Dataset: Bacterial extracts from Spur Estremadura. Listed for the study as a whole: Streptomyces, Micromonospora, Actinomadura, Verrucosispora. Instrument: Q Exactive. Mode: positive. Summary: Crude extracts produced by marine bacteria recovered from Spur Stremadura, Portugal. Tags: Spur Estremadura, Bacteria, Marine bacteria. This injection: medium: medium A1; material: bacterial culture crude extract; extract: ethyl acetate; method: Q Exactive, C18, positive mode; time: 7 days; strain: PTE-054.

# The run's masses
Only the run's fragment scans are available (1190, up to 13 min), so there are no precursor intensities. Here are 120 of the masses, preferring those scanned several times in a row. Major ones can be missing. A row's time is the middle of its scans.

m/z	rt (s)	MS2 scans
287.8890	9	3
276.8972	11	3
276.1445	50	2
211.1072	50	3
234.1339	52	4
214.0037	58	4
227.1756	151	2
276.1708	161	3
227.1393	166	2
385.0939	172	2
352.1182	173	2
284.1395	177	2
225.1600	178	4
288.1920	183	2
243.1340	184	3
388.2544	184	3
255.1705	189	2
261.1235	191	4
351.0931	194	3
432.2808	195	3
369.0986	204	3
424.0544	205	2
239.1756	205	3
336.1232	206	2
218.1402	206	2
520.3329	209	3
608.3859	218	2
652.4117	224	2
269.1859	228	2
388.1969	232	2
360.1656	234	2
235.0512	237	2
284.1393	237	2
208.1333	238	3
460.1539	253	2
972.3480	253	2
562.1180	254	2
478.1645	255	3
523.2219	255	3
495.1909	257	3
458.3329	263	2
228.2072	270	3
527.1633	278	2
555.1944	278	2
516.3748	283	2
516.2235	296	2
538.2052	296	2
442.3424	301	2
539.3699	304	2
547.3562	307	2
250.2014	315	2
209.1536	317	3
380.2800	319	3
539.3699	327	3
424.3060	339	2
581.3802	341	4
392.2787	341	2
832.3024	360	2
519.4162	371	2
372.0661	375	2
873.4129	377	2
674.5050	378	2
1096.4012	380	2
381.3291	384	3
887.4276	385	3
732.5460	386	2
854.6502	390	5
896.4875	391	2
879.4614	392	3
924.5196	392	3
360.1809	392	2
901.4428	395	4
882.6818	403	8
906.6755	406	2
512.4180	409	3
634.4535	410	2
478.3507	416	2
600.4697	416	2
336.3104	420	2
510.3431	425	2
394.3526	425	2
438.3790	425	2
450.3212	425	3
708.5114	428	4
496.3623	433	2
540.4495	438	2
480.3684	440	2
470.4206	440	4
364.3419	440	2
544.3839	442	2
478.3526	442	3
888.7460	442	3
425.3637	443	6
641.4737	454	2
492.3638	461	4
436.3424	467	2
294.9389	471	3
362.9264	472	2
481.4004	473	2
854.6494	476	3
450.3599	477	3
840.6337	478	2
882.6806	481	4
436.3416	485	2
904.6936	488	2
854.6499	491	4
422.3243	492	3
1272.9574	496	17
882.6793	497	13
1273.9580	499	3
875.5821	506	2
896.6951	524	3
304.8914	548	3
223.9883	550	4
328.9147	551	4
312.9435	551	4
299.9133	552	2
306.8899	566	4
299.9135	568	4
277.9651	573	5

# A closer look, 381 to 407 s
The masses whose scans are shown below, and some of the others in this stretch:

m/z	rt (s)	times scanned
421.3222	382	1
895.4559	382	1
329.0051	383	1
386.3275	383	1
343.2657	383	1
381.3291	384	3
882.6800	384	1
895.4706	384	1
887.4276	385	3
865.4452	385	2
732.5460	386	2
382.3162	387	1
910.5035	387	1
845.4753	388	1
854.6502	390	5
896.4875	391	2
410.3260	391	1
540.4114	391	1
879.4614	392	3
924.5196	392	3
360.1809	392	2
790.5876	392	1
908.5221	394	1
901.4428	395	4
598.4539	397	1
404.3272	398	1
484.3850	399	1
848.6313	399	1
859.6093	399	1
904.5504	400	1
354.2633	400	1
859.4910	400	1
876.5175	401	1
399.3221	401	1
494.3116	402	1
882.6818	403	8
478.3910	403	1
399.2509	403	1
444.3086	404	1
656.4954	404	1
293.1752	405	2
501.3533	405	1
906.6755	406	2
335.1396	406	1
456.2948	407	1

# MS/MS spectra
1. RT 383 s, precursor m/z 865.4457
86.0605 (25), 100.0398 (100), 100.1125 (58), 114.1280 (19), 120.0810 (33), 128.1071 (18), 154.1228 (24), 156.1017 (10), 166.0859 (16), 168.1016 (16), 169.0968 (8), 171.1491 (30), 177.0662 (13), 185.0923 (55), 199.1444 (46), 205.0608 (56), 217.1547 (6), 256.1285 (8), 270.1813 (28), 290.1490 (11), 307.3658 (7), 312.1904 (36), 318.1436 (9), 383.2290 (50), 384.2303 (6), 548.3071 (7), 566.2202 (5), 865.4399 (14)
Ion C43H61N8O11+, likely [M+H]+ of C43H60N8O11; structure open. Class: Peptidomimetics.
Fragment ions: 86.0605: C4H8NO+; 100.0398: C4H6NO2+; 100.1125: C6H14N+; 114.1280: C7H16N+; 120.0810: C8H10N+; 128.1071: C7H14NO+; 154.1228: C9H16NO+; 156.1017: C8H14NO2+; 166.0859: C9H12NO2+; 168.1016: C9H14NO2+; 169.0968: C8H13N2O2+; 171.1491: C9H19N2O+; 177.0662: C9H9N2O2+; 185.0923: C8H13N2O3+; 199.1444: C10H19N2O2+; 205.0608: C10H9N2O3+; 217.1547: C10H21N2O3+; 256.1285: C11H18N3O4+; 270.1813: C13H24N3O3+; 290.1490: C13H18N6O2+•; 566.2202: C23H32N7O10+; 865.4399: C43H61N8O11+ precursor
Ranked candidates for C43H60N8O11 [M+H]+: CC(C)CC1NC(=O)C(NC(=O)c2ncccc2O)C(C)OC(=O)C(c2ccccc2)N(C)C(=O)C(C)NC(=O)C(C(C)C(C)C)NC(=O)CN(C)C(=O)C2CC(O)CN2C1=O (0.11); Viridogrisein I, CC(C)CC1N=C(O)C(NC(=O)c2ncccc2O)C(C)OC(=O)C(c2ccccc2)N(C)C(=O)C(C)N=C(O)C(CC(C)C)N(C)C(=O)CN(C)C(=O)C2CC(O)CN2C1=O (0.04); not listed (0.85)

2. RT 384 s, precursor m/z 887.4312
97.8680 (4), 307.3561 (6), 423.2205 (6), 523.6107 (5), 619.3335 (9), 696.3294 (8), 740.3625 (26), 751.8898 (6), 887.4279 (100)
Comes out with scan 1, and the two masses fit one molecule, C43H60N8O11, as [M+H]+ there and [M+Na]+ here. The ion is then C43H60N8NaO11+.
Fragment ions: 696.3294: C40H46N3O8+; 887.4279: C43H60N8NaO11+ precursor

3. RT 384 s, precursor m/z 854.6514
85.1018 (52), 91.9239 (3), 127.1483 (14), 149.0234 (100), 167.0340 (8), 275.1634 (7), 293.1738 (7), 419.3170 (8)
[2M+NH4]+ of C26H42O4; a weak lead is Diisononyl phthalate, CC(C)CCCCCCOC(=O)c1ccccc1C(=O)OCCCCCCC(C)C or something close to it. Class: Benzene and substituted derivatives. Another ion of the same compound would help confirm this.
Fragment ions: 85.1018: C6H13+; 127.1483: C9H19+; 149.0234: C8H5O3+; 167.0340: C8H7O4+; 275.1634: C17H23O3+; 419.3170: C26H43O4+

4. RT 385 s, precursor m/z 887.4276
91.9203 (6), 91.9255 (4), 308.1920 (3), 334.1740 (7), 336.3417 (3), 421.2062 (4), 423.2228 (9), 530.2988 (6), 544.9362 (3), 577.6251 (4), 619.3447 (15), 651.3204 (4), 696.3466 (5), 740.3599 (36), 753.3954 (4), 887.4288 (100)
Appears at about the same time as scan 1, and together they fit one molecule, C43H60N8O11, as [M+H]+ there and [M+Na]+ here. [M+Na]+ of C43H60N8O11; a weak lead is CC(C)CC1NC(=O)C(NC(=O)c2ncccc2O)C(C)OC(=O)C(c2ccccc2)N(C)C(=O)C(C)NC(=O)C(C(C)C(C)C)NC(=O)CN(C)C(=O)C2CC(O)CN2C1=O or something close to it. Class: Peptidomimetics.
Fragment ions: 334.1740: C15H25N3NaO4+; 887.4288: C43H60N8NaO11+ precursor
Ranked candidates for C43H60N8O11 [M+Na]+: CC(C)CC1NC(=O)C(NC(=O)c2ncccc2O)C(C)OC(=O)C(c2ccccc2)N(C)C(=O)C(C)NC(=O)C(C(C)C(C)C)NC(=O)CN(C)C(=O)C2CC(O)CN2C1=O (0.15); Etamycin VI-2, CCC(C)C1NC(=O)C(NC(=O)c2ncccc2O)C(C)OC(=O)C(c2ccccc2)N(C)C(=O)C(C)NC(=O)C(C(C)C(C)C)NC(=O)CN(C)C(=O)C2CC(O)CN2C1=O (0.08); not listed (0.77)

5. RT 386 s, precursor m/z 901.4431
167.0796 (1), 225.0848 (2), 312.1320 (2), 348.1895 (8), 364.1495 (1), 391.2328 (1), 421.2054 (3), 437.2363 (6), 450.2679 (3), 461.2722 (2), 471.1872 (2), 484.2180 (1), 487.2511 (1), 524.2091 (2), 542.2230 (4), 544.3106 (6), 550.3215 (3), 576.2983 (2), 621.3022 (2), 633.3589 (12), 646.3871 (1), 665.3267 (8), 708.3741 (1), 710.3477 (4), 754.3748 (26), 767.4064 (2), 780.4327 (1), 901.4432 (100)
[M+Na]+ of C44H62N8O11; probably Etamycin, CC(C)CC1NC(=O)C(NC(=O)c2ncccc2O)C(C)OC(=O)C(c2ccccc2)N(C)C(=O)C(C)NC(=O)C(C(C)C(C)C)N(C)C(=O)CN(C)C(=O)C2CC(O)CN2C1=O or a near isomer.
Fragment ions: 312.1320: C15H19N3NaO3+; 348.1895: C16H27N3NaO4+; 542.2230: C24H33N5NaO8+; 710.3477: C33H49N7NaO9+; 754.3748: C35H53N7NaO10+; 767.4064: C36H56N8NaO9+; 780.4327: C43H59N5NaO7+; 901.4432: C44H62N8NaO11+ precursor
Ranked candidates for C44H62N8O11 [M+Na]+: Etamycin, CC(C)CC1NC(=O)C(NC(=O)c2ncccc2O)C(C)OC(=O)C(c2ccccc2)N(C)C(=O)C(C)NC(=O)C(C(C)C(C)C)N(C)C(=O)CN(C)C(=O)C2CC(O)CN2C1=O (0.17); not listed (0.83)

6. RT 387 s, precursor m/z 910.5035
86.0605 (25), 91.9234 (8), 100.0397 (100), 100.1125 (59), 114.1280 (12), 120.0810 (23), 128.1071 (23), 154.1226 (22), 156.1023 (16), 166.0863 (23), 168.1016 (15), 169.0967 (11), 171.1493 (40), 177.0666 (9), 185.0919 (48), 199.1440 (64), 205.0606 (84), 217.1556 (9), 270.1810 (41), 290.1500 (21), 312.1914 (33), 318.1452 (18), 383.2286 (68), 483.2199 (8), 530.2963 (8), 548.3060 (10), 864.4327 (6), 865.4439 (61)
Ion C45H68N9O11+, likely [M+NH4]+ of C45H64N8O11; structure open.
Fragment ions: 86.0605: C4H8NO+; 100.0397: C4H6NO2+; 100.1125: C6H14N+; 114.1280: C7H16N+; 120.0810: C8H10N+; 128.1071: C7H14NO+; 154.1226: C9H16NO+; 156.1023: C8H14NO2+; 166.0863: C9H12NO2+; 168.1016: C9H14NO2+; 169.0967: C8H13N2O2+; 171.1493: C9H19N2O+; 177.0666: C9H9N2O2+; 185.0919: C8H13N2O3+; 199.1440: C10H19N2O2+; 205.0606: C10H9N2O3+; 217.1556: C10H21N2O3+; 270.1810: C13H24N3O3+; 290.1500: C15H20N3O3+; 312.1914: C15H26N3O4+; 318.1452: C16H20N3O4+; 865.4439: C43H61N8O11+
Ranked candidates for C45H64N8O11 [M+NH4]+: CCC1NC(=O)C(C(C)C(C)C)N(C)C(=O)CN(C)C(=O)C2CC(O)CN2C(=O)C(CC(C)C)NC(=O)C(NC(=O)c2ncccc2O)C(C)OC(=O)C(c2ccccc2)N(C)C1=O (0.15); not listed (0.85)

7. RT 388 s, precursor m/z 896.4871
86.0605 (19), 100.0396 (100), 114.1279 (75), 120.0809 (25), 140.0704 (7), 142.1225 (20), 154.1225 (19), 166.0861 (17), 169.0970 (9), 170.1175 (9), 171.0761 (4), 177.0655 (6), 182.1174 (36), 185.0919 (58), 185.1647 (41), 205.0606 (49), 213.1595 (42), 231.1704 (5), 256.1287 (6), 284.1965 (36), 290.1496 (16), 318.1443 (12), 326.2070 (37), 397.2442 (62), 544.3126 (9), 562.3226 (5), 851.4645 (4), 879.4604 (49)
Elutes with scan 5, and together they fit one molecule, C44H62N8O11, as [M+Na]+ there and [M+NH4]+ here. [M+NH4]+ of C44H62N8O11; probably Etamycin, CC(C)CC1NC(=O)C(NC(=O)c2ncccc2O)C(C)OC(=O)C(c2ccccc2)N(C)C(=O)C(C)NC(=O)C(C(C)C(C)C)N(C)C(=O)CN(C)C(=O)C2CC(O)CN2C1=O or a near isomer.
Fragment ions: 86.0605: C4H8NO+; 100.0396: C4H6NO2+; 114.1279: C7H16N+; 120.0809: C8H10N+; 140.0704: C7H10NO2+; 142.1225: C8H16NO+; 154.1225: C9H16NO+; 166.0861: C9H12NO2+; 169.0970: C8H13N2O2+; 170.1175: C9H16NO2+; 171.0761: C7H11N2O3+; 177.0655: C9H9N2O2+; 182.1174: C10H16NO2+; 185.0919: C8H13N2O3+; 185.1647: C10H21N2O+; 205.0606: C10H9N2O3+; 213.1595: C11H21N2O2+; 231.1704: C11H23N2O3+; 256.1287: C11H18N3O4+; 284.1965: C14H26N3O3+; 290.1496: C15H20N3O3+; 318.1443: C16H20N3O4+; 326.2070: C16H28N3O4+; 851.4645: C43H63N8O10+; 879.4604: C44H63N8O11+

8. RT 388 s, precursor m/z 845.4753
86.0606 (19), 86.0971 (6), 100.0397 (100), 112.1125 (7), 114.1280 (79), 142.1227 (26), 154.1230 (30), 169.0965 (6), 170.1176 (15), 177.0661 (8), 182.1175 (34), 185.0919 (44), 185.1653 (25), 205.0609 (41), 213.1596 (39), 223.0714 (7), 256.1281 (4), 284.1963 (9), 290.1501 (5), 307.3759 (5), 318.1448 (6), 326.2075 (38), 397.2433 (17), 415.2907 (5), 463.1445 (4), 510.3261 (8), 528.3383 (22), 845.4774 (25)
Fragments with one fitting formula: 170.1176 C9H16NO2+, 154.1230 C9H16NO+, 142.1227 C8H16NO+, 114.1280 C7H16N+, 112.1125 C7H14N+, 100.0397 C4H6NO2+, 86.0606 C4H8NO+. Formula: undetermined. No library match.

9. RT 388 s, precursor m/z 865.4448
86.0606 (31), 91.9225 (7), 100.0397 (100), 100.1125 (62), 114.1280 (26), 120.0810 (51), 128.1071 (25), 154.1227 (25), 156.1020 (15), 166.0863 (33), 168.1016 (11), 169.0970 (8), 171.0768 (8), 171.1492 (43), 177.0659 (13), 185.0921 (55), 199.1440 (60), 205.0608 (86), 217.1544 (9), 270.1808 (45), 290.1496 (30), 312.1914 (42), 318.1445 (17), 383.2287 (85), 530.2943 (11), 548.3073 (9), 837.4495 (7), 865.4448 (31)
Comes out with scan 4, and the two masses fit one molecule, C43H60N8O11, as [M+Na]+ there and [M+H]+ here. That would make the ion C43H61N8O11+.
Fragment ions: 86.0606: C4H8NO+; 100.0397: C4H6NO2+; 100.1125: C6H14N+; 114.1280: C7H16N+; 120.0810: C8H10N+; 128.1071: C7H14NO+; 154.1227: C9H16NO+; 156.1020: C8H14NO2+; 166.0863: C9H12NO2+; 168.1016: C9H14NO2+; 169.0970: C8H13N2O2+; 171.0768: C7H11N2O3+; 171.1492: C9H19N2O+; 177.0659: C9H9N2O2+; 185.0921: C8H13N2O3+; 199.1440: C10H19N2O2+; 205.0608: C10H9N2O3+; 217.1544: C10H21N2O3+; 270.1808: C13H24N3O3+; 290.1496: C15H20N3O3+; 312.1914: C15H26N3O4+; 318.1445: C16H20N3O4+; 530.2943: C22H40N7O8+; 837.4495: C42H61N8O10+; 865.4448: C43H61N8O11+ precursor

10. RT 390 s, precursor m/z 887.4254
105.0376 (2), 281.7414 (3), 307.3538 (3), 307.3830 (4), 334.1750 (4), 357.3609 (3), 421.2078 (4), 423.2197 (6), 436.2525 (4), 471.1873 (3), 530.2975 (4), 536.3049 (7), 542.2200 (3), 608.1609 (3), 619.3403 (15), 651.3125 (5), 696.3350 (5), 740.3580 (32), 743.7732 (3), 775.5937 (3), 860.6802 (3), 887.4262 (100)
Comes out with scan 1, and the two masses fit one molecule, C43H60N8O11, as [M+H]+ there and [M+Na]+ here. So this ion is probably C43H60N8NaO11+.
Fragment ions: 740.3580: C34H51N7NaO10+; 887.4262: C43H60N8NaO11+ precursor
Ranked candidates for C43H60N8O11 [M+Na]+: CC(C)CC1NC(=O)C(NC(=O)c2ncccc2O)C(C)OC(=O)C(c2ccccc2)N(C)C(=O)C(C)NC(=O)C(C(C)C(C)C)NC(=O)CN(C)C(=O)C2CC(O)CN2C1=O (0.10); not listed (0.90)

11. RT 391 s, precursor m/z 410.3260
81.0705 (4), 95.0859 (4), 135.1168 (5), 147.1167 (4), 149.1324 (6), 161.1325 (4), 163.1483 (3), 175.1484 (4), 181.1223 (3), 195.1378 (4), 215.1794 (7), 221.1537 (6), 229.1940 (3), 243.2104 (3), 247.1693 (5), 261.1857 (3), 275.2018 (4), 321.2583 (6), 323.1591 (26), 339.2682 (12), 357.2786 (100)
[M+NH4]+ of C24H40O4: ChenoDeoxyCholic acid, CC(CCC(=O)O)C1CCC2C3C(O)CC4CC(O)CCC4(C)C3CCC12C, or an isomer much like it. Class: Steroids and steroid derivatives.
Fragment ions: 81.0705: C6H9+; 95.0859: C7H11+; 135.1168: C10H15+; 147.1167: C11H15+; 149.1324: C11H17+; 175.1484: C13H19+; 195.1378: C12H19O2+; 215.1794: C16H23+; 221.1537: C14H21O2+; 321.2583: C24H33+; 339.2682: C24H35O+; 357.2786: C24H37O2+

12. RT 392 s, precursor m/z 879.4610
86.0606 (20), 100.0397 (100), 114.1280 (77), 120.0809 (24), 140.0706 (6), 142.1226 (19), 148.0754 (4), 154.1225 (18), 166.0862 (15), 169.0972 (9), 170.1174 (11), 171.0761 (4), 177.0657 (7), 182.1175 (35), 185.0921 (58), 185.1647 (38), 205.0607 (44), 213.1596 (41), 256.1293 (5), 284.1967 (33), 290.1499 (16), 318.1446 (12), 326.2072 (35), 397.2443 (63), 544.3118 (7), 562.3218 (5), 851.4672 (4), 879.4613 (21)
Elutes with scan 5, and together they fit one molecule, C44H62N8O11, as [M+Na]+ there and [M+H]+ here. From this scan alone: Putatively Viridogrisein (C44H62N8O11, [M+H]+): CC(C)CC1NC(=O)C(NC(=O)c2ncccc2O)C(C)OC(=O)C(c2ccccc2)N(C)C(=O)C(C)NC(=O)C(C(C)C(C)C)N(C)C(=O)CN(C)C(=O)C2CC(O)CN2C1=O No standard was run, so an isomer is possible.
Fragment ions: 86.0606: C4H8NO+; 100.0397: C4H6NO2+; 114.1280: C7H16N+; 120.0809: C8H10N+; 140.0706: C7H10NO2+; 142.1226: C8H16NO+; 154.1225: C9H16NO+; 166.0862: C9H12NO2+; 169.0972: C8H13N2O2+; 170.1174: C9H16NO2+; 177.0657: C9H9N2O2+; 182.1175: C10H16NO2+; 185.0921: C8H13N2O3+; 185.1647: C10H21N2O+; 205.0607: C10H9N2O3+; 213.1596: C11H21N2O2+; 256.1293: C11H18N3O4+; 284.1967: C14H26N3O3+; 290.1499: C15H20N3O3+; 318.1446: C16H20N3O4+; 326.2072: C16H28N3O4+; 851.4672: C43H63N8O10+; 879.4613: C44H63N8O11+ precursor

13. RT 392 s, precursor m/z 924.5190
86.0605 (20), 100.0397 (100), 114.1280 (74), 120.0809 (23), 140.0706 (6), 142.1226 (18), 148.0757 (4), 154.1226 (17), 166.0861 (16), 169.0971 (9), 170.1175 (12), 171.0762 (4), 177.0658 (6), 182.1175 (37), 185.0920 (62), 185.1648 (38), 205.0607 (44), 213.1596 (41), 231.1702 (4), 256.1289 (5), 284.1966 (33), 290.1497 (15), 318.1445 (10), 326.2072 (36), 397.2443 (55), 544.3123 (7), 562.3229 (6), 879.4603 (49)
Ion C46H70N9O11+, likely [M+NH4]+ of C46H66N8O11; structure open.
Fragment ions: 86.0605: C4H8NO+; 100.0397: C4H6NO2+; 114.1280: C7H16N+; 120.0809: C8H10N+; 140.0706: C7H10NO2+; 142.1226: C8H16NO+; 148.0757: C9H10NO+; 154.1226: C9H16NO+; 166.0861: C9H12NO2+; 169.0971: C8H13N2O2+; 170.1175: C9H16NO2+; 177.0658: C9H9N2O2+; 182.1175: C10H16NO2+; 185.0920: C8H13N2O3+; 185.1648: C10H21N2O+; 205.0607: C10H9N2O3+; 213.1596: C11H21N2O2+; 231.1702: C11H23N2O3+; 256.1289: C11H18N3O4+; 284.1966: C14H26N3O3+; 290.1497: C15H20N3O3+; 318.1445: C16H20N3O4+; 326.2072: C16H28N3O4+; 879.4603: C44H63N8O11+

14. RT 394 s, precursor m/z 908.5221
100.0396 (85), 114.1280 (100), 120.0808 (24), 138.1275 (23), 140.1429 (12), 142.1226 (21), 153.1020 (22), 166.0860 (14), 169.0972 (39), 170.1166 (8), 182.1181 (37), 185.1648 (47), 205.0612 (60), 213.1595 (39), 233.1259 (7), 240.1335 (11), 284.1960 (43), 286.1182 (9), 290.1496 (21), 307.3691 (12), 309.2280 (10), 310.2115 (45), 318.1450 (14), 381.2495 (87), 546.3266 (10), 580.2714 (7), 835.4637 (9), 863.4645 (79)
Precursor loses C2H7N to 863.4645. Fragments with one fitting formula: 169.0972 C8H13N2O2+, 153.1020 C8H13N2O+, 142.1226 C8H16NO+, 138.1275 C9H16N+, 120.0808 C8H10N+, 114.1280 C7H16N+, 100.0396 C4H6NO2+. Formula: undetermined. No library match.

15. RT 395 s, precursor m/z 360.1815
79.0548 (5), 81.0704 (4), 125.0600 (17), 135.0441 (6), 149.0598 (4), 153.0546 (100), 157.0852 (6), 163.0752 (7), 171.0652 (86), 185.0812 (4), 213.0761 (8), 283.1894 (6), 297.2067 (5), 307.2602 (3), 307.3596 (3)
Ion formula C20H26NO5+; adduct and structure open.
Fragment ions: 79.0548: C6H7+; 125.0600: C7H9O2+; 135.0441: C8H7O2+; 149.0598: C9H9O2+; 153.0546: C8H9O3+; 157.0852: C8H13O3+; 163.0752: C10H11O2+; 171.0652: C8H11O4+; 213.0761: C10H13O5+

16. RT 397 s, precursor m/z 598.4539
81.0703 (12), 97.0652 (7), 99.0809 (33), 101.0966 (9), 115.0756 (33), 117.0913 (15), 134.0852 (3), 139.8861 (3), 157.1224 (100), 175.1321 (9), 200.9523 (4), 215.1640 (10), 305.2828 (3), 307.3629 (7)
Ion C30H64NO10+, likely [M+NH4]+ of C30H60O10; structure open.
Fragment ions: 81.0703: C6H9+; 97.0652: C6H9O+; 99.0809: C6H11O+; 101.0966: C6H13O+; 115.0756: C6H11O2+; 117.0913: C6H13O2+; 157.1224: C9H17O2+; 175.1321: C9H19O3+; 215.1640: C12H23O3+
Ranked candidates for C30H60O10 [M+NH4]+: C=CCOCC(C)OCC(C)OCC(C)OCC(C)OCC(C)OCC(C)OCC(C)OCC(C)OCC(C)O (in silico) (0.16); C=CCOC(C)COC(C)COC(C)COC(C)COC(C)COC(C)COC(C)COC(C)COC(C)CO (in silico) (0.04); 1,5,9,13,17,21,25,29,33,37-decaoxacyclotetracontane, C1COCCCOCCCOCCCOCCCOCCCOCCCOCCCOCCCOCCCOC1 (0.03); not listed (0.77)

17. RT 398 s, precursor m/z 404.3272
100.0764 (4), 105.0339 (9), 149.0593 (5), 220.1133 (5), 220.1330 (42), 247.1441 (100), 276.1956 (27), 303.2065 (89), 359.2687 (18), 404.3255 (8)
C24H42N3O2+ fits the precursor's mass; [M+H]+ of C24H41N3O2. Structure not assigned.
Fragment ions: 105.0339: C7H5O+; 149.0593: C9H9O2+; 220.1133: C16H14N+; 220.1330: C13H18NO2+; 247.1441: C14H19N2O2+; 276.1956: C17H26NO2+; 303.2065: C18H27N2O2+; 359.2687: C22H35N2O2+; 404.3255: C24H42N3O2+ precursor

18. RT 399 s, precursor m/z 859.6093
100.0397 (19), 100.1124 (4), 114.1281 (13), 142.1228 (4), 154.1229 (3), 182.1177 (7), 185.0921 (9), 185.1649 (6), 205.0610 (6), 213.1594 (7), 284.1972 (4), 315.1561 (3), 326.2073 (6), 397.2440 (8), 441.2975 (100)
Fragments with one fitting formula: 114.1281 C7H16N+, 100.0397 C4H6NO2+. Formula: undetermined. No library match.

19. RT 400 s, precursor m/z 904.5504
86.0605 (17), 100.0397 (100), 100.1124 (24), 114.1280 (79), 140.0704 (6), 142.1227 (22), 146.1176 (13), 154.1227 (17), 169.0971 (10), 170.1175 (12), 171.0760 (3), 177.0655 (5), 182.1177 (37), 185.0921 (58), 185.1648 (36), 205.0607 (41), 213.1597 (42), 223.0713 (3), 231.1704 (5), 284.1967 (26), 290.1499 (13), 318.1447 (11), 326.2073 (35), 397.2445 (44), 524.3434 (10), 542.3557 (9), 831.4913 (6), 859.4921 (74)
Precursor loses C2H7N to 859.4921. Fragments with one fitting formula: 170.1175 C9H16NO2+, 169.0971 C8H13N2O2+, 154.1227 C9H16NO+, 146.1176 C7H16NO2+, 142.1227 C8H16NO+, 140.0704 C7H10NO2+, 114.1280 C7H16N+, 100.1124 C6H14N+, 100.0397 C4H6NO2+, 86.0605 C4H8NO+. Formula: undetermined. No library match.

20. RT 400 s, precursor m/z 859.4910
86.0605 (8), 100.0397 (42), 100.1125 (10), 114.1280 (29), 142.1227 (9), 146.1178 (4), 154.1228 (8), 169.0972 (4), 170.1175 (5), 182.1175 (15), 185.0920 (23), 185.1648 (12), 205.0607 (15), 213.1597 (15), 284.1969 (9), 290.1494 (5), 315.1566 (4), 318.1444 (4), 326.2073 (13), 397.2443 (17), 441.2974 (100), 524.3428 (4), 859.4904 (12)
Tentative composition C42H67N8O11+.
Fragment ions: 86.0605: C4H8NO+; 100.0397: C4H6NO2+; 100.1125: C6H14N+; 114.1280: C7H16N+; 142.1227: C8H16NO+; 154.1228: C9H16NO+; 169.0972: C8H13N2O2+; 170.1175: C9H16NO2+; 182.1175: C10H16NO2+; 185.0920: C8H13N2O3+; 185.1648: C10H21N2O+; 205.0607: C10H9N2O3+; 213.1597: C11H21N2O2+; 284.1969: C14H26N3O3+; 290.1494: C15H20N3O3+; 315.1566: C15H19N6O2+; 318.1444: C16H20N3O4+; 326.2073: C16H28N3O4+; 859.4904: C42H67N8O11+ precursor
Ranked candidates for C42H66N8O11 [M+H]+: Fijimycin B, CC(C)CC1NC(=O)C(NC(=O)c2ncccc2O)C(C)OC(=O)C(CC(C)C)N(C)C(=O)C(C)NC(=O)C(C(C)C(C)C)N(C)C(=O)CN(C)C(=O)C2CC(O)CN2C1=O (0.39); not listed (0.61)

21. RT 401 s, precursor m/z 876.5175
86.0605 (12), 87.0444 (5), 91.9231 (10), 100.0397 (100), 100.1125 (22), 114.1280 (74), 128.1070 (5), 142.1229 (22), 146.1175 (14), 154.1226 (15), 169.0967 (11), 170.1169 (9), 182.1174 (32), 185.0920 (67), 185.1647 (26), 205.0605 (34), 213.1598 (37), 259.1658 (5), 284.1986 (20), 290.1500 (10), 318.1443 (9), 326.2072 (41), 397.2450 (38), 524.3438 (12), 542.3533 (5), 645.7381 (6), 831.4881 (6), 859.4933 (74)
Tentative composition C42H70N9O11+.
Fragment ions: 86.0605: C4H8NO+; 87.0444: C4H7O2+; 100.0397: C4H6NO2+; 100.1125: C6H14N+; 114.1280: C7H16N+; 128.1070: C7H14NO+; 142.1229: C8H16NO+; 146.1175: C7H16NO2+; 154.1226: C9H16NO+; 169.0967: C8H13N2O2+; 170.1169: C9H16NO2+; 182.1174: C10H16NO2+; 185.0920: C8H13N2O3+; 185.1647: C10H21N2O+; 205.0605: C10H9N2O3+; 213.1598: C11H21N2O2+; 290.1500: C15H20N3O3+; 318.1443: C16H20N3O4+; 326.2072: C16H28N3O4+; 542.3533: C25H52NO11+; 859.4933: C42H67N8O11+
Ranked candidates for C42H66N8O11 [M+NH4]+: Fijimycin B, CC(C)CC1NC(=O)C(NC(=O)c2ncccc2O)C(C)OC(=O)C(CC(C)C)N(C)C(=O)C(C)NC(=O)C(C(C)C(C)C)N(C)C(=O)CN(C)C(=O)C2CC(O)CN2C1=O (0.39); not listed (0.61)

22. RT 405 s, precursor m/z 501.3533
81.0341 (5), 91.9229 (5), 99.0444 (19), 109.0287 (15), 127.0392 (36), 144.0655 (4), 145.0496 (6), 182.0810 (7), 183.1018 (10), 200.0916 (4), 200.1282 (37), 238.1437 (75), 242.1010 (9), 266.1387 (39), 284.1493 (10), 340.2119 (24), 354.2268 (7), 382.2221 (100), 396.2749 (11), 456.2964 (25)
Precursor loses C2H7N to 456.2964. Fragments with one fitting formula: 145.0496 C6H9O4+, 127.0392 C6H7O3+, 109.0287 C6H5O2+, 99.0444 C5H7O2+. Candidate ion formulas, none certain: C26H49N2O7+ 0.29. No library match.

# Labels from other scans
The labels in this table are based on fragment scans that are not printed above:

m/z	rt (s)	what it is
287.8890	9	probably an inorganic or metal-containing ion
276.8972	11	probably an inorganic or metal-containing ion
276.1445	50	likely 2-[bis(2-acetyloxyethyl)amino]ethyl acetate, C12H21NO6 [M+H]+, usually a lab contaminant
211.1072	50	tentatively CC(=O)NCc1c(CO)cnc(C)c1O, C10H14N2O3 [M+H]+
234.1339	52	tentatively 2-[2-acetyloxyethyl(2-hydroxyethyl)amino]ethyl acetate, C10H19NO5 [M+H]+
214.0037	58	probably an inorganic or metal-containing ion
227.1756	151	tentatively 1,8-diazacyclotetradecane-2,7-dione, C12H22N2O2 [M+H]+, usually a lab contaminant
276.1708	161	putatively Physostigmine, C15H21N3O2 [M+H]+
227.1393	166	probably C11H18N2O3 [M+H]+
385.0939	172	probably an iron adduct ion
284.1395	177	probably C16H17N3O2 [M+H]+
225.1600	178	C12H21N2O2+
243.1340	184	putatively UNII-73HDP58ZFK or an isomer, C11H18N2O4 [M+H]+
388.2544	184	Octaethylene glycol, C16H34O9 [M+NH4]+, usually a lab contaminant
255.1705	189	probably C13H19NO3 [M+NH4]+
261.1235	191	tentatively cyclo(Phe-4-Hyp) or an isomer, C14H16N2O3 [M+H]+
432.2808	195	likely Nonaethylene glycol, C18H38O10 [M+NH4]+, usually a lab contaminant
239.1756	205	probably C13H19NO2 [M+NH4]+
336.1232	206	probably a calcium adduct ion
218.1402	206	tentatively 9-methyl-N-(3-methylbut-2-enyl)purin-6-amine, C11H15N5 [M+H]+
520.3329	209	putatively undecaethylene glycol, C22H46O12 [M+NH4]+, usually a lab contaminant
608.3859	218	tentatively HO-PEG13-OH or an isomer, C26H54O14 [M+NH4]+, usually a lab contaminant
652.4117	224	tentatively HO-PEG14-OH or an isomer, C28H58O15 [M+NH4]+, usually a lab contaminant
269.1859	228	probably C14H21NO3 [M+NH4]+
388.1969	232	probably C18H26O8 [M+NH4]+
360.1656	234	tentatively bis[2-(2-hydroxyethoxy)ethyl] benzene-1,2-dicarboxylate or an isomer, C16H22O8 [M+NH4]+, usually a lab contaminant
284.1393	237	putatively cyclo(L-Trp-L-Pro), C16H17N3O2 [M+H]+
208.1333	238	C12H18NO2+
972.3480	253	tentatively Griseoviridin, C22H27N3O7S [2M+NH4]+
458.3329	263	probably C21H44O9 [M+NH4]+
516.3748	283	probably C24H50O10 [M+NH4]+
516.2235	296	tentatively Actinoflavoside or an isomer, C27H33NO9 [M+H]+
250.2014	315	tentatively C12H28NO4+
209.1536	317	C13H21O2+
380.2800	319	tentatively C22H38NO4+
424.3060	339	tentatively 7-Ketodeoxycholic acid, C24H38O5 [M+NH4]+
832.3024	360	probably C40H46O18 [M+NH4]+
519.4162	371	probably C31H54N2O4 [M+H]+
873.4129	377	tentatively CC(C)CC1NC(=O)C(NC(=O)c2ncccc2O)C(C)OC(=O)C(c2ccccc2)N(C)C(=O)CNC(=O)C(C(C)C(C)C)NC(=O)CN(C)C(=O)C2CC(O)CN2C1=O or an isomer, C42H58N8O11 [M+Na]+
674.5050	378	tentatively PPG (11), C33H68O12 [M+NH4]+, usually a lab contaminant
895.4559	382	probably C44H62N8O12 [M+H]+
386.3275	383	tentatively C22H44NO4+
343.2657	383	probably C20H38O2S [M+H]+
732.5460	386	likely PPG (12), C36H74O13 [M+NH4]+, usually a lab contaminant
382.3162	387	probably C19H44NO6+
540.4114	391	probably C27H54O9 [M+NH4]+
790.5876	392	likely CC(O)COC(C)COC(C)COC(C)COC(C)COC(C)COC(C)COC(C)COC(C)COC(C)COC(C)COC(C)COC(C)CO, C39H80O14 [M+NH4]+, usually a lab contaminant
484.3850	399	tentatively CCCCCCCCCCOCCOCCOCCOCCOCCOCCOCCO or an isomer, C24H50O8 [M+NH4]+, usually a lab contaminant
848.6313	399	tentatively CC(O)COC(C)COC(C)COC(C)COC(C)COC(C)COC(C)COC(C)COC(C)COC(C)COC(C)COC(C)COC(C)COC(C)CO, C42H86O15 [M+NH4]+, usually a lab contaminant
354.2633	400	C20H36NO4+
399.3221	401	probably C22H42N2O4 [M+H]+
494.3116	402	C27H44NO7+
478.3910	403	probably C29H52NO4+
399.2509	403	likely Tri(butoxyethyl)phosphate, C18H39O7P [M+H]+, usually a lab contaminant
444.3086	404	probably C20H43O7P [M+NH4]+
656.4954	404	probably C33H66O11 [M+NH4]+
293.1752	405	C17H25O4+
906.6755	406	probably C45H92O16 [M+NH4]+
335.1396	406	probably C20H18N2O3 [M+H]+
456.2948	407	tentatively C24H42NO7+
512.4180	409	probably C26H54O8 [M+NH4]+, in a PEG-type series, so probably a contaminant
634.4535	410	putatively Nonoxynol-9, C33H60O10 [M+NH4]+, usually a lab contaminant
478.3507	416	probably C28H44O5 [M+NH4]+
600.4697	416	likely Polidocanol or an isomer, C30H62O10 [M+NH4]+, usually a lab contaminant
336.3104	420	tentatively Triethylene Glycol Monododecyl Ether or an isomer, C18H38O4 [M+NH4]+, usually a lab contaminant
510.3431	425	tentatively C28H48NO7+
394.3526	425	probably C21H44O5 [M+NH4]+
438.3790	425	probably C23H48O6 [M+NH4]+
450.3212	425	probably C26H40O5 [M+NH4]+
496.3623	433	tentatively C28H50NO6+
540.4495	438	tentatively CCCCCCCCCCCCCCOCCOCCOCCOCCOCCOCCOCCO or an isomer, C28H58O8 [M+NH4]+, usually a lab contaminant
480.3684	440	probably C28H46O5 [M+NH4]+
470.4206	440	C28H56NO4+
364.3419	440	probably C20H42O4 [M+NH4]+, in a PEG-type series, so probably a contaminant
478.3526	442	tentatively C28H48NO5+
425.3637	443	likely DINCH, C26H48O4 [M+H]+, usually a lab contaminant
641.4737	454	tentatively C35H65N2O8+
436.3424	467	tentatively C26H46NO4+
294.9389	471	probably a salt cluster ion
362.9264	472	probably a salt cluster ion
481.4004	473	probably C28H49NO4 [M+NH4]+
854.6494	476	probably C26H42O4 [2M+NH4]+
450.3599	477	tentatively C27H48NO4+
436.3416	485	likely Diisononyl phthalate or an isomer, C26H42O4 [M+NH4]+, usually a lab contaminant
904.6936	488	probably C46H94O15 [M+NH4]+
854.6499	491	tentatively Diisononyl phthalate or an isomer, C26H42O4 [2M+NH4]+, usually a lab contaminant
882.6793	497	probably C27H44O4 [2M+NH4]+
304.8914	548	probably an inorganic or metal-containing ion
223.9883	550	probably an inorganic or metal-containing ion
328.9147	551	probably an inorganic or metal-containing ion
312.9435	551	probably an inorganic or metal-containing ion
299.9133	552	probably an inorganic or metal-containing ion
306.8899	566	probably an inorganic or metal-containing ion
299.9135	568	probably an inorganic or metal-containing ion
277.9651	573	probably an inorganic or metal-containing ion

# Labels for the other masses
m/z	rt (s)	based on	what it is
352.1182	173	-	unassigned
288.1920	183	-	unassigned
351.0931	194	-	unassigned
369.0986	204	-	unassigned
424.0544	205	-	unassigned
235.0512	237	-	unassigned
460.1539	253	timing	probably [M+H-H2O]+ of the molecule that gives 972.3480 (tentatively Griseoviridin)
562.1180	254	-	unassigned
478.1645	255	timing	probably [M+H]+ of the molecule that gives 972.3480 (tentatively Griseoviridin)
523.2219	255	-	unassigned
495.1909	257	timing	probably [M+NH4]+ of the molecule that gives 972.3480 (tentatively Griseoviridin)
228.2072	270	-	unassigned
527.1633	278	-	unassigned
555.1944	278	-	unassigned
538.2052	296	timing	probably [M+Na]+ of the molecule that gives 516.2235 (tentatively Actinoflavoside or an isomer)
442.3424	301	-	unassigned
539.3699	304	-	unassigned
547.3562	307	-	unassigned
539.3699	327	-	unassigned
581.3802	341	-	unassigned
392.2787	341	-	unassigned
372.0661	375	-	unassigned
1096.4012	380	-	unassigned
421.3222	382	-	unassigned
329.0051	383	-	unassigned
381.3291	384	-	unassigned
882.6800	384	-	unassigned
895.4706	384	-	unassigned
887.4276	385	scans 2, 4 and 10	tentatively CC(C)CC1NC(=O)C(NC(=O)c2ncccc2O)C(C)OC(=O)C(c2ccccc2)N(C)C(=O)C(C)NC(=O)C(C(C)C(C)C)NC(=O)CN(C)C(=O)C2CC(O)CN2C1=O or an isomer, C43H60N8O11 [M+Na]+
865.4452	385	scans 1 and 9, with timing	probably [M+H]+ of the molecule that gives 887.4276 (C43H60N8O11)
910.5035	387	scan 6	probably C45H64N8O11 [M+NH4]+
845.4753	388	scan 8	unassigned
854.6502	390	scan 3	tentatively Diisononyl phthalate or an isomer, C26H42O4 [2M+NH4]+, usually a lab contaminant
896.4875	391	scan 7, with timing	likely Etamycin or an isomer, C44H62N8O11 [M+NH4]+, though it may just be [M+NH4]+ of the molecule that gives 879.4614 (putatively Viridogrisein or an isomer)
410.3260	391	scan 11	ChenoDeoxyCholic acid or an isomer, C24H40O4 [M+NH4]+
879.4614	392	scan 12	putatively Viridogrisein or an isomer, C44H62N8O11 [M+H]+
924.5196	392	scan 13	probably C46H66N8O11 [M+NH4]+
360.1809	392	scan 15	C20H26NO5+
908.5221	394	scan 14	unassigned
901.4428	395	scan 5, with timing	likely Etamycin or an isomer, C44H62N8O11 [M+Na]+, though it may just be [M+Na]+ of the molecule that gives 879.4614 (putatively Viridogrisein or an isomer)
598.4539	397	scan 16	probably C30H60O10 [M+NH4]+
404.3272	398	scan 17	probably C24H41N3O2 [M+H]+
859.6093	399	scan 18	unassigned
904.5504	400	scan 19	unassigned
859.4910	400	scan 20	tentatively C42H67N8O11+
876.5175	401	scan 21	tentatively C42H70N9O11+
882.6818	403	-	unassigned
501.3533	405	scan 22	unassigned
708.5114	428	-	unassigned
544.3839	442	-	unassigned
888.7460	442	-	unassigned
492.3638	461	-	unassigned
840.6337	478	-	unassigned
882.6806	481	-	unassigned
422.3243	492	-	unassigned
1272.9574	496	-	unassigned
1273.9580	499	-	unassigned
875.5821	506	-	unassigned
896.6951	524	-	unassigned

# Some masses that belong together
- At 253 s, 4 masses probably come from one molecule, tentatively Griseoviridin (C22H27N3O7S): 972.3480 [2M+NH4]+, 478.1645 [M+H]+, 495.1909 [M+NH4]+ and 460.1539 [M+H-H2O]+.
- At 296 s, 2 masses probably come from one molecule, tentatively Actinoflavoside or an isomer (C27H33NO9): 516.2235 [M+H]+ and 538.2052 [M+Na]+.
- At 385 s, 2 masses probably come from one molecule, tentatively CC(C)CC1NC(=O)C(NC(=O)c2ncccc2O)C(C)OC(=O)C(c2ccccc2)N(C)C(=O)C(C)NC(=O)C(C(C)C(C)C)NC(=O)CN(C)C(=O)C2CC(O)CN2C1=O or an isomer (C43H60N8O11): 887.4276 [M+Na]+ and 865.4452 [M+H]+.